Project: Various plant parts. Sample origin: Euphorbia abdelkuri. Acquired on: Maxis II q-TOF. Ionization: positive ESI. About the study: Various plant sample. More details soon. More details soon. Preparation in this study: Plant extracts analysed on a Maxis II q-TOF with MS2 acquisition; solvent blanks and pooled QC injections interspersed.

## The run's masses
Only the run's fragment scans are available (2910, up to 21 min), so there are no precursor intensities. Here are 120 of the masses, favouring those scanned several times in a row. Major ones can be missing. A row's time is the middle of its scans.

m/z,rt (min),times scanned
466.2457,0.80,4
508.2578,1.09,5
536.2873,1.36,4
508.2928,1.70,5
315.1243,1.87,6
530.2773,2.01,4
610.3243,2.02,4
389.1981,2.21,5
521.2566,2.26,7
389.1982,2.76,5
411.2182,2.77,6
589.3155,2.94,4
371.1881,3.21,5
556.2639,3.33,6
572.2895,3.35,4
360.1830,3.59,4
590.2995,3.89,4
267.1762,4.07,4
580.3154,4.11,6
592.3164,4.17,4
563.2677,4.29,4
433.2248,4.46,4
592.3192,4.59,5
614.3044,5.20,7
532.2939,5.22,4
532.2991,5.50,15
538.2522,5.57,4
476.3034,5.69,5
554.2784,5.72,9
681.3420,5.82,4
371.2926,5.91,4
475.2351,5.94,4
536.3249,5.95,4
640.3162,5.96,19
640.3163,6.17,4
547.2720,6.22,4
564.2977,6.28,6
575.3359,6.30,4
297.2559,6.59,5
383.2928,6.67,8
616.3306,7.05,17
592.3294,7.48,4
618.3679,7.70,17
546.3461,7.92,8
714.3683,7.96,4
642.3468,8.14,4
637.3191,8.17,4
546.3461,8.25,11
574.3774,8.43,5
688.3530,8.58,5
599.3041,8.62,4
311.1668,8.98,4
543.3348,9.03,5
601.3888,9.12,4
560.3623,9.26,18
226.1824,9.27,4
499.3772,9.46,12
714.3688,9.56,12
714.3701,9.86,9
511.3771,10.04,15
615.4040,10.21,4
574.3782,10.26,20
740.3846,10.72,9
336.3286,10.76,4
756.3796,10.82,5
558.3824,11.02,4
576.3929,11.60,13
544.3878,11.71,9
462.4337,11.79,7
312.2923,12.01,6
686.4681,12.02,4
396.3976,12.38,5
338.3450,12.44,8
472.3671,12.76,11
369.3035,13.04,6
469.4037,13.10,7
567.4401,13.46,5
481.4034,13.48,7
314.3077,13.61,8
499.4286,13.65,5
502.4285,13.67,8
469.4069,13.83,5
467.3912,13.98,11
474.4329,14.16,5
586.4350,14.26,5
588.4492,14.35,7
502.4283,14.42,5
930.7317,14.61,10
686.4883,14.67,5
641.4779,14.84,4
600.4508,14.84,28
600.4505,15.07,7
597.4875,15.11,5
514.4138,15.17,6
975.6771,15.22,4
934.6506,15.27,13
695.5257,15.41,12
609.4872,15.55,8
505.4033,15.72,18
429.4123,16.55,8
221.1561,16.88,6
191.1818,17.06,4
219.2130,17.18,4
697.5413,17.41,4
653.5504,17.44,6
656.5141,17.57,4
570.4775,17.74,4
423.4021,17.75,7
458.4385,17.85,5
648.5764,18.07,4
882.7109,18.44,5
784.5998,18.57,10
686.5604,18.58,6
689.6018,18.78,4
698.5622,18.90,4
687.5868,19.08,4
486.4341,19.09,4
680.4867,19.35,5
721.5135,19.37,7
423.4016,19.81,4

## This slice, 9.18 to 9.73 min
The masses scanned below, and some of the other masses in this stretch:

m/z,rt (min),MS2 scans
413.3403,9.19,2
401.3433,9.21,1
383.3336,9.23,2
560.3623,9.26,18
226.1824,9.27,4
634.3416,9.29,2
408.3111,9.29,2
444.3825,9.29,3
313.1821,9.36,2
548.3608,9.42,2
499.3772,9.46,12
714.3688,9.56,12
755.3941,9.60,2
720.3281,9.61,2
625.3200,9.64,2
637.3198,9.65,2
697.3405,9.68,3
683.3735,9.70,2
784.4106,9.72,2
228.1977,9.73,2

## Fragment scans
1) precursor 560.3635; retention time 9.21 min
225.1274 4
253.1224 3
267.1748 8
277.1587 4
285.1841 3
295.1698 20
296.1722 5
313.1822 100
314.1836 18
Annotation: Tentative composition C32H50NO7+. Another ion of the same compound would help confirm this.
Fragment ions: 267.1748 C19H23O+; 277.1587 C20H21O+; 313.1822 C20H25O3+

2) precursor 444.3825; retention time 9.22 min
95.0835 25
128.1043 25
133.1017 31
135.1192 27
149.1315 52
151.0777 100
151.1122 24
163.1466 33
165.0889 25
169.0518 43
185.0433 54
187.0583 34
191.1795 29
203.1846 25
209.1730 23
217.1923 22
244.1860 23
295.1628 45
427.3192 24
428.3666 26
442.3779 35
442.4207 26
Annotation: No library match. Formula: undetermined.

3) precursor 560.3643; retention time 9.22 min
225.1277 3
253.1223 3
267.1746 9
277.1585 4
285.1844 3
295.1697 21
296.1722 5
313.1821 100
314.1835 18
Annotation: Tentative composition C32H50NO7+.
Fragment ions: 267.1746 C19H23O+; 277.1585 C20H21O+; 313.1821 C20H25O3+

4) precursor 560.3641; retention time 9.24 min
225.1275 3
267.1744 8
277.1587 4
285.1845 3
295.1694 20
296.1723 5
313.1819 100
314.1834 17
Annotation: Tentative composition C32H50NO7+. Another ion of the same compound would help confirm this.
Fragment ions: 267.1744 C19H23O+; 277.1587 C20H21O+; 313.1819 C20H25O3+

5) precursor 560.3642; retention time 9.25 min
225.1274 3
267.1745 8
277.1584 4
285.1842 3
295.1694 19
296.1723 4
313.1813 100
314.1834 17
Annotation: Tentative composition C32H50NO7+. Another ion of the same compound would help confirm this.
Fragment ions: 267.1745 C19H23O+; 277.1584 C20H21O+; 313.1813 C20H25O3+

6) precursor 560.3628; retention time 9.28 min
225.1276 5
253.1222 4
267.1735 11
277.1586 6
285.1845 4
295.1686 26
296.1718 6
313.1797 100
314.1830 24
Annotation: Tentative composition C32H50NO7+.
Fragment ions: 225.1276 C16H17O+; 267.1735 C19H23O+; 277.1586 C20H21O+; 313.1797 C20H25O3+

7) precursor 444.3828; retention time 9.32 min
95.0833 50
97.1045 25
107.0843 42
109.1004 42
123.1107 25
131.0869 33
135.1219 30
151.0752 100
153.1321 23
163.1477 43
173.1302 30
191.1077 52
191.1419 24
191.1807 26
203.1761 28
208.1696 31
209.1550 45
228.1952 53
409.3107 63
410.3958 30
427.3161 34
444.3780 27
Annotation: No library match. Formula: undetermined. Precursor loses H2S to 410.3958.

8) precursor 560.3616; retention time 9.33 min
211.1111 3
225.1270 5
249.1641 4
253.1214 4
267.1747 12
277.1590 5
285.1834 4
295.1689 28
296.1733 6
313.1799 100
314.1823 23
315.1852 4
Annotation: Tentative composition C32H50NO7+.
Fragment ions: 225.1270 C16H17O+; 253.1214 C17H17O2+; 267.1747 C19H23O+; 277.1590 C20H21O+; 313.1799 C20H25O3+

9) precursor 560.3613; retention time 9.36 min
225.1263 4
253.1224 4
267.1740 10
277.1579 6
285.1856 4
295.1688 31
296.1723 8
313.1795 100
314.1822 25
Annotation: Tentative composition C32H50NO7+.
Fragment ions: 225.1263 C16H17O+; 253.1224 C17H17O2+; 267.1740 C19H23O+; 277.1579 C20H21O+; 313.1795 C20H25O3+

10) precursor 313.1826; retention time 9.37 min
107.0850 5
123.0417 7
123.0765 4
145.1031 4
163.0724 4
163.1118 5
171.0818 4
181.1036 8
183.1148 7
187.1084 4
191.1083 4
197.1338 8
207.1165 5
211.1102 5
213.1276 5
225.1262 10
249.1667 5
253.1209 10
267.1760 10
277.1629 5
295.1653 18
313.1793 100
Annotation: Tentative composition C20H25O3+. A better scan would help confirm this.
Fragment ions: 107.0850 C8H11+; 163.1118 C11H15O+; 171.0818 C12H11O+; 183.1148 C14H15+; 191.1083 C12H15O2+; 197.1338 C15H17+; 207.1165 C16H15+; 211.1102 C15H15O+; 213.1276 C15H17O+; 225.1262 C16H17O+ loss of C4H8O2; 253.1209 C17H17O2+ loss of C3H8O; 267.1760 C19H23O+ loss of CH2O2; 313.1793 C20H25O3+ (precursor)

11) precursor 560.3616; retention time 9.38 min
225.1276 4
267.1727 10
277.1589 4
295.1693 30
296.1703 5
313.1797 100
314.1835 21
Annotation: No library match. Ranked ion formulas (unconfirmed): C32H50NO7+, score 0.16.

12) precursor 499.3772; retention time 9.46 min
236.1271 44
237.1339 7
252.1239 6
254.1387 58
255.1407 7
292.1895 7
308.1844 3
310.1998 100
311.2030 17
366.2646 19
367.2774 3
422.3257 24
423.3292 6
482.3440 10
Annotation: Tentative composition C32H51O4+. Another ion of the same compound would help confirm this. Some main peaks are unassigned, so the spectrum may be mixed.

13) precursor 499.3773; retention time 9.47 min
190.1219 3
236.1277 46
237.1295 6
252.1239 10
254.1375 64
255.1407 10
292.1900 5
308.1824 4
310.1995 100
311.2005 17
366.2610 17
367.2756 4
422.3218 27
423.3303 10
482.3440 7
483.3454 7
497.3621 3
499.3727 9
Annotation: Tentative composition C32H51O4+. Another ion of the same compound would help confirm this. Some main peaks are unassigned, so the spectrum may be mixed.

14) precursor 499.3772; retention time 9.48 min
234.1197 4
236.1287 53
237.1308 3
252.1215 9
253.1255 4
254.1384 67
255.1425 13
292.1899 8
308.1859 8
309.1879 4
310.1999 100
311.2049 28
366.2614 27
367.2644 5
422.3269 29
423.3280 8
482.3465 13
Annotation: Tentative composition C32H51O4+. Another ion of the same compound would help confirm this. Some main peaks are unassigned, so the spectrum may be mixed.

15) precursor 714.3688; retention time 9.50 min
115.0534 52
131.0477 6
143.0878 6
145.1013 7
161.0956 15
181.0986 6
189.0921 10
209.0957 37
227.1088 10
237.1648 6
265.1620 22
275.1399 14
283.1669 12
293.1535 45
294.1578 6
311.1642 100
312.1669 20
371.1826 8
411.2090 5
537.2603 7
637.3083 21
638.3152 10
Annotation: Likely formula C42H48O9 ([M+NH4]+, ion C42H52NO9+).
Fragment ions: 115.0534 C9H7+; 131.0477 C9H7O+; 145.1013 C11H13+; 161.0956 C11H13O+; 181.0986 C14H13+; 189.0921 C12H13O2+; 209.0957 C15H13O+; 227.1088 C15H15O2+; 237.1648 C18H21+; 265.1620 C12H25O6+; 275.1399 C20H19O+; 283.1669 C19H23O2+; 293.1535 C20H21O2+; 311.1642 C20H23O3+; 537.2603 C35H37O5+; 637.3083 C40H45O7+ loss of C2H7NO2; 638.3152 C39H44NO7+ loss of C3H8O2

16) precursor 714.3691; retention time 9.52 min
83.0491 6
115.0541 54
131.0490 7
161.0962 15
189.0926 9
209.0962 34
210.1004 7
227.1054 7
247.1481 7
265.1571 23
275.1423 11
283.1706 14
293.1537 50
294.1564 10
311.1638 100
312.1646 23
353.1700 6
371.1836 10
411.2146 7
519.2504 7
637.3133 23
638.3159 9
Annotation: Likely formula C42H48O9 ([M+NH4]+, ion C42H52NO9+).
Fragment ions: 83.0491 C5H7O+; 115.0541 C9H7+; 131.0490 C9H7O+; 161.0962 C11H13O+; 189.0926 C12H13O2+; 209.0962 C15H13O+; 227.1054 C15H15O2+; 247.1481 C19H19+; 265.1571 C19H21O+; 275.1423 C20H19O+; 283.1706 C19H23O2+; 293.1537 C20H21O2+; 311.1638 C20H23O3+; 353.1700 C22H25O4+; 371.1836 C22H27O5+; 411.2146 C25H31O5+; 519.2504 C35H35O4+; 637.3133 C40H45O7+ loss of C2H7NO2

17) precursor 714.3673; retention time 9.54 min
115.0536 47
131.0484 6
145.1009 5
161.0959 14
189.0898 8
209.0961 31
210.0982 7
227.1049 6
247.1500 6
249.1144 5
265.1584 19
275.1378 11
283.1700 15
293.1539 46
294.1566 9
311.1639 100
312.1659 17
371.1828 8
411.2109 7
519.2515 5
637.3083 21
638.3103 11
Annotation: Likely formula C42H48O9 ([M+NH4]+, ion C42H52NO9+).
Fragment ions: 115.0536 C9H7+; 131.0484 C9H7O+; 145.1009 C11H13+; 161.0959 C11H13O+; 189.0898 C12H13O2+; 209.0961 C15H13O+; 227.1049 C15H15O2+; 247.1500 C19H19+; 265.1584 C19H21O+; 283.1700 C19H23O2+; 293.1539 C20H21O2+; 311.1639 C20H23O3+; 411.2109 C25H31O5+; 519.2515 C35H35O4+; 637.3083 C40H45O7+ loss of C2H7NO2

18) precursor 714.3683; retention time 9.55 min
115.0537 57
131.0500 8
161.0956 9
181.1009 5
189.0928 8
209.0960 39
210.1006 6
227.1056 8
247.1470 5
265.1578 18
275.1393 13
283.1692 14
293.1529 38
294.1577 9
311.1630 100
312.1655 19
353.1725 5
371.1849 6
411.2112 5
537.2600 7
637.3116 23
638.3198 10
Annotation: Likely formula C42H48O9 ([M+NH4]+, ion C42H52NO9+).
Fragment ions: 115.0537 C9H7+; 131.0500 C9H7O+; 161.0956 C11H13O+; 181.1009 C14H13+; 189.0928 C12H13O2+; 209.0960 C15H13O+; 227.1056 C15H15O2+; 247.1470 C19H19+; 265.1578 C19H21O+; 275.1393 C20H19O+; 283.1692 C19H23O2+; 293.1529 C20H21O2+; 311.1630 C20H23O3+; 353.1725 C22H25O4+; 371.1849 C22H27O5+; 411.2112 C25H31O5+; 537.2600 C35H37O5+; 637.3116 C40H45O7+ loss of C2H7NO2

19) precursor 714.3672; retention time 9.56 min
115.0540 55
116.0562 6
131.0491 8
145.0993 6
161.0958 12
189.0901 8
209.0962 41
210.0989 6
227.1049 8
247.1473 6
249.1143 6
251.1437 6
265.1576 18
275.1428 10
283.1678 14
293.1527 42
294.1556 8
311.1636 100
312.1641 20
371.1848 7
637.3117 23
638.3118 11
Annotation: Likely formula C42H48O9 ([M+NH4]+, ion C42H52NO9+).
Fragment ions: 115.0540 C9H7+; 131.0491 C9H7O+; 145.0993 C11H13+; 161.0958 C11H13O+; 189.0901 C12H13O2+; 209.0962 C15H13O+; 227.1049 C15H15O2+; 247.1473 C19H19+; 251.1437 C18H19O+; 265.1576 C19H21O+; 275.1428 C20H19O+; 283.1678 C19H23O2+; 293.1527 C20H21O2+; 311.1636 C20H23O3+; 371.1848 C22H27O5+; 637.3117 C40H45O7+ loss of C2H7NO2; 638.3118 C39H44NO7+ loss of C3H8O2

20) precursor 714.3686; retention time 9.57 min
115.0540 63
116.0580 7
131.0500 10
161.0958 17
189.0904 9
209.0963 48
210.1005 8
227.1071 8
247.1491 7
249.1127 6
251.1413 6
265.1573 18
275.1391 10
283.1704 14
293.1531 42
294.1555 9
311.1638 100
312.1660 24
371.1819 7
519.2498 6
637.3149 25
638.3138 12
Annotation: Likely formula C42H48O9 ([M+NH4]+, ion C42H52NO9+).
Fragment ions: 115.0540 C9H7+; 131.0500 C9H7O+; 161.0958 C11H13O+; 189.0904 C12H13O2+; 209.0963 C15H13O+; 227.1071 C15H15O2+; 247.1491 C19H19+; 249.1127 C14H17O4+; 251.1413 C18H19O+; 265.1573 C19H21O+; 283.1704 C19H23O2+; 293.1531 C20H21O2+; 311.1638 C20H23O3+; 519.2498 C35H35O4+; 637.3149 C40H45O7+ loss of C2H7NO2; 638.3138 C39H44NO7+ loss of C3H8O2

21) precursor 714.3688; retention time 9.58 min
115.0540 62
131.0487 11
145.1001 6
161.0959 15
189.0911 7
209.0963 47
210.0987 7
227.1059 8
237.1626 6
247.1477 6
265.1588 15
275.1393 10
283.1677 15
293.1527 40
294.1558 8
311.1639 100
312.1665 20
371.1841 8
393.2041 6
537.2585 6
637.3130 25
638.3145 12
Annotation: Likely formula C42H48O9 ([M+NH4]+, ion C42H52NO9+).
Fragment ions: 115.0540 C9H7+; 131.0487 C9H7O+; 145.1001 C11H13+; 161.0959 C11H13O+; 189.0911 C12H13O2+; 209.0963 C15H13O+; 227.1059 C15H15O2+; 237.1626 C18H21+; 247.1477 C19H19+; 265.1588 C19H21O+; 275.1393 C20H19O+; 283.1677 C19H23O2+; 293.1527 C20H21O2+; 311.1639 C20H23O3+; 371.1841 C22H27O5+; 393.2041 C25H29O4+; 537.2585 C35H37O5+; 637.3130 C40H45O7+ loss of C2H7NO2

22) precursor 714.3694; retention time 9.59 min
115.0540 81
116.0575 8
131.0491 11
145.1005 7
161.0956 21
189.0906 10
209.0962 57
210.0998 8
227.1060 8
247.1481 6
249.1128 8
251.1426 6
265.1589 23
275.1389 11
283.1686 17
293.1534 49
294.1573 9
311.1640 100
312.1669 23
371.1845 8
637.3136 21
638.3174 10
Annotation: Likely formula C42H48O9 ([M+NH4]+, ion C42H52NO9+).
Fragment ions: 115.0540 C9H7+; 131.0491 C9H7O+; 145.1005 C11H13+; 161.0956 C11H13O+; 189.0906 C12H13O2+; 209.0962 C15H13O+; 227.1060 C15H15O2+; 247.1481 C19H19+; 249.1128 C14H17O4+; 251.1426 C18H19O+; 265.1589 C19H21O+; 283.1686 C19H23O2+; 293.1534 C20H21O2+; 311.1640 C20H23O3+; 371.1845 C22H27O5+; 637.3136 C40H45O7+ loss of C2H7NO2

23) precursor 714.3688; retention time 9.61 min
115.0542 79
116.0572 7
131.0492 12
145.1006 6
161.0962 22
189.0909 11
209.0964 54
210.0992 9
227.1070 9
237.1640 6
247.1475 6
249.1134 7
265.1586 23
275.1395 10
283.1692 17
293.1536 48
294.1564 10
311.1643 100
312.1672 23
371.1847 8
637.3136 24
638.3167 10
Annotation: Likely formula C42H48O9 ([M+NH4]+, ion C42H52NO9+).
Fragment ions: 115.0542 C9H7+; 131.0492 C9H7O+; 145.1006 C11H13+; 161.0962 C11H13O+; 189.0909 C12H13O2+; 209.0964 C15H13O+; 227.1070 C15H15O2+; 237.1640 C18H21+; 247.1475 C19H19+; 249.1134 C14H17O4+; 265.1586 C19H21O+; 275.1395 C20H19O+; 283.1692 C19H23O2+; 293.1536 C20H21O2+; 311.1643 C20H23O3+; 371.1847 C22H27O5+; 637.3136 C40H45O7+ loss of C2H7NO2

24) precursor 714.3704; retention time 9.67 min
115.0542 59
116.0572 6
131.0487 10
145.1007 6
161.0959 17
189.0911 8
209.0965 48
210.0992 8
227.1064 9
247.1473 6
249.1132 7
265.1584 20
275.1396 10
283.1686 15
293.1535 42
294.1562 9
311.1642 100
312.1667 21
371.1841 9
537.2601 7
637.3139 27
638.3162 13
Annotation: Likely formula C42H48O9 ([M+NH4]+, ion C42H52NO9+).
Fragment ions: 115.0542 C9H7+; 131.0487 C9H7O+; 145.1007 C11H13+; 161.0959 C11H13O+; 189.0911 C12H13O2+; 209.0965 C15H13O+; 227.1064 C15H15O2+; 247.1473 C19H19+; 249.1132 C14H17O4+; 265.1584 C19H21O+; 275.1396 C20H19O+; 283.1686 C19H23O2+; 293.1535 C20H21O2+; 311.1642 C20H23O3+; 371.1841 C22H27O5+; 537.2601 C35H37O5+; 637.3139 C40H45O7+ loss of C2H7NO2

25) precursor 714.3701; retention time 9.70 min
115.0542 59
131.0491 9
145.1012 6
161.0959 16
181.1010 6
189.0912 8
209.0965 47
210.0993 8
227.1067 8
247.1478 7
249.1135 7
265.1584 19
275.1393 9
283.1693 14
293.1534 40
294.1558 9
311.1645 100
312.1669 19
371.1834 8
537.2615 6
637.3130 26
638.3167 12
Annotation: Likely formula C42H48O9 ([M+NH4]+, ion C42H52NO9+).
Fragment ions: 115.0542 C9H7+; 131.0491 C9H7O+; 145.1012 C11H13+; 161.0959 C11H13O+; 181.1010 C14H13+; 189.0912 C12H13O2+; 209.0965 C15H13O+; 227.1067 C15H15O2+; 247.1478 C19H19+; 249.1135 C14H17O4+; 265.1584 C19H21O+; 275.1393 C20H19O+; 283.1693 C19H23O2+; 293.1534 C20H21O2+; 311.1645 C20H23O3+; 371.1834 C22H27O5+; 537.2615 C35H37O5+; 637.3130 C40H45O7+ loss of C2H7NO2

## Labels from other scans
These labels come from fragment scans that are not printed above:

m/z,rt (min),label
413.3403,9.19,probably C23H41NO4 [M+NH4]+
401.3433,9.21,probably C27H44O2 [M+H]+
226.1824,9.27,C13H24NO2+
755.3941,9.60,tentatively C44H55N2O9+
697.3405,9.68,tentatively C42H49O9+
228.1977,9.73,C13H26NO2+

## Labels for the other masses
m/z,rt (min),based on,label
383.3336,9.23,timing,probably [M+H-H2O]+ of the molecule that gives 401.3433 (C27H44O2)
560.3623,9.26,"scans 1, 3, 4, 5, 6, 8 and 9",tentatively C32H50NO7+
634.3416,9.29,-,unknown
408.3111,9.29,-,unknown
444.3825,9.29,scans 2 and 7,unknown
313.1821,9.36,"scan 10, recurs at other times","tentatively C20H25O3+ (perhaps background, or a peak's tail)"
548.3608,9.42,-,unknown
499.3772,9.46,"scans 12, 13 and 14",tentatively C32H51O4+ (the spectrum may be mixed)
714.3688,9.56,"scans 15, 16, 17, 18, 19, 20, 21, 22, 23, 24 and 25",probably C42H48O9 [M+NH4]+
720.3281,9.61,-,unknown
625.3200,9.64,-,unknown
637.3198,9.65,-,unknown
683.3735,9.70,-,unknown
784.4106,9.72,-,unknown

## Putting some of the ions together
- At 9.21 min, 2 masses probably come from one molecule, C27H44O2: 401.3433 [M+H]+ and 383.3336 [M+H-H2O]+.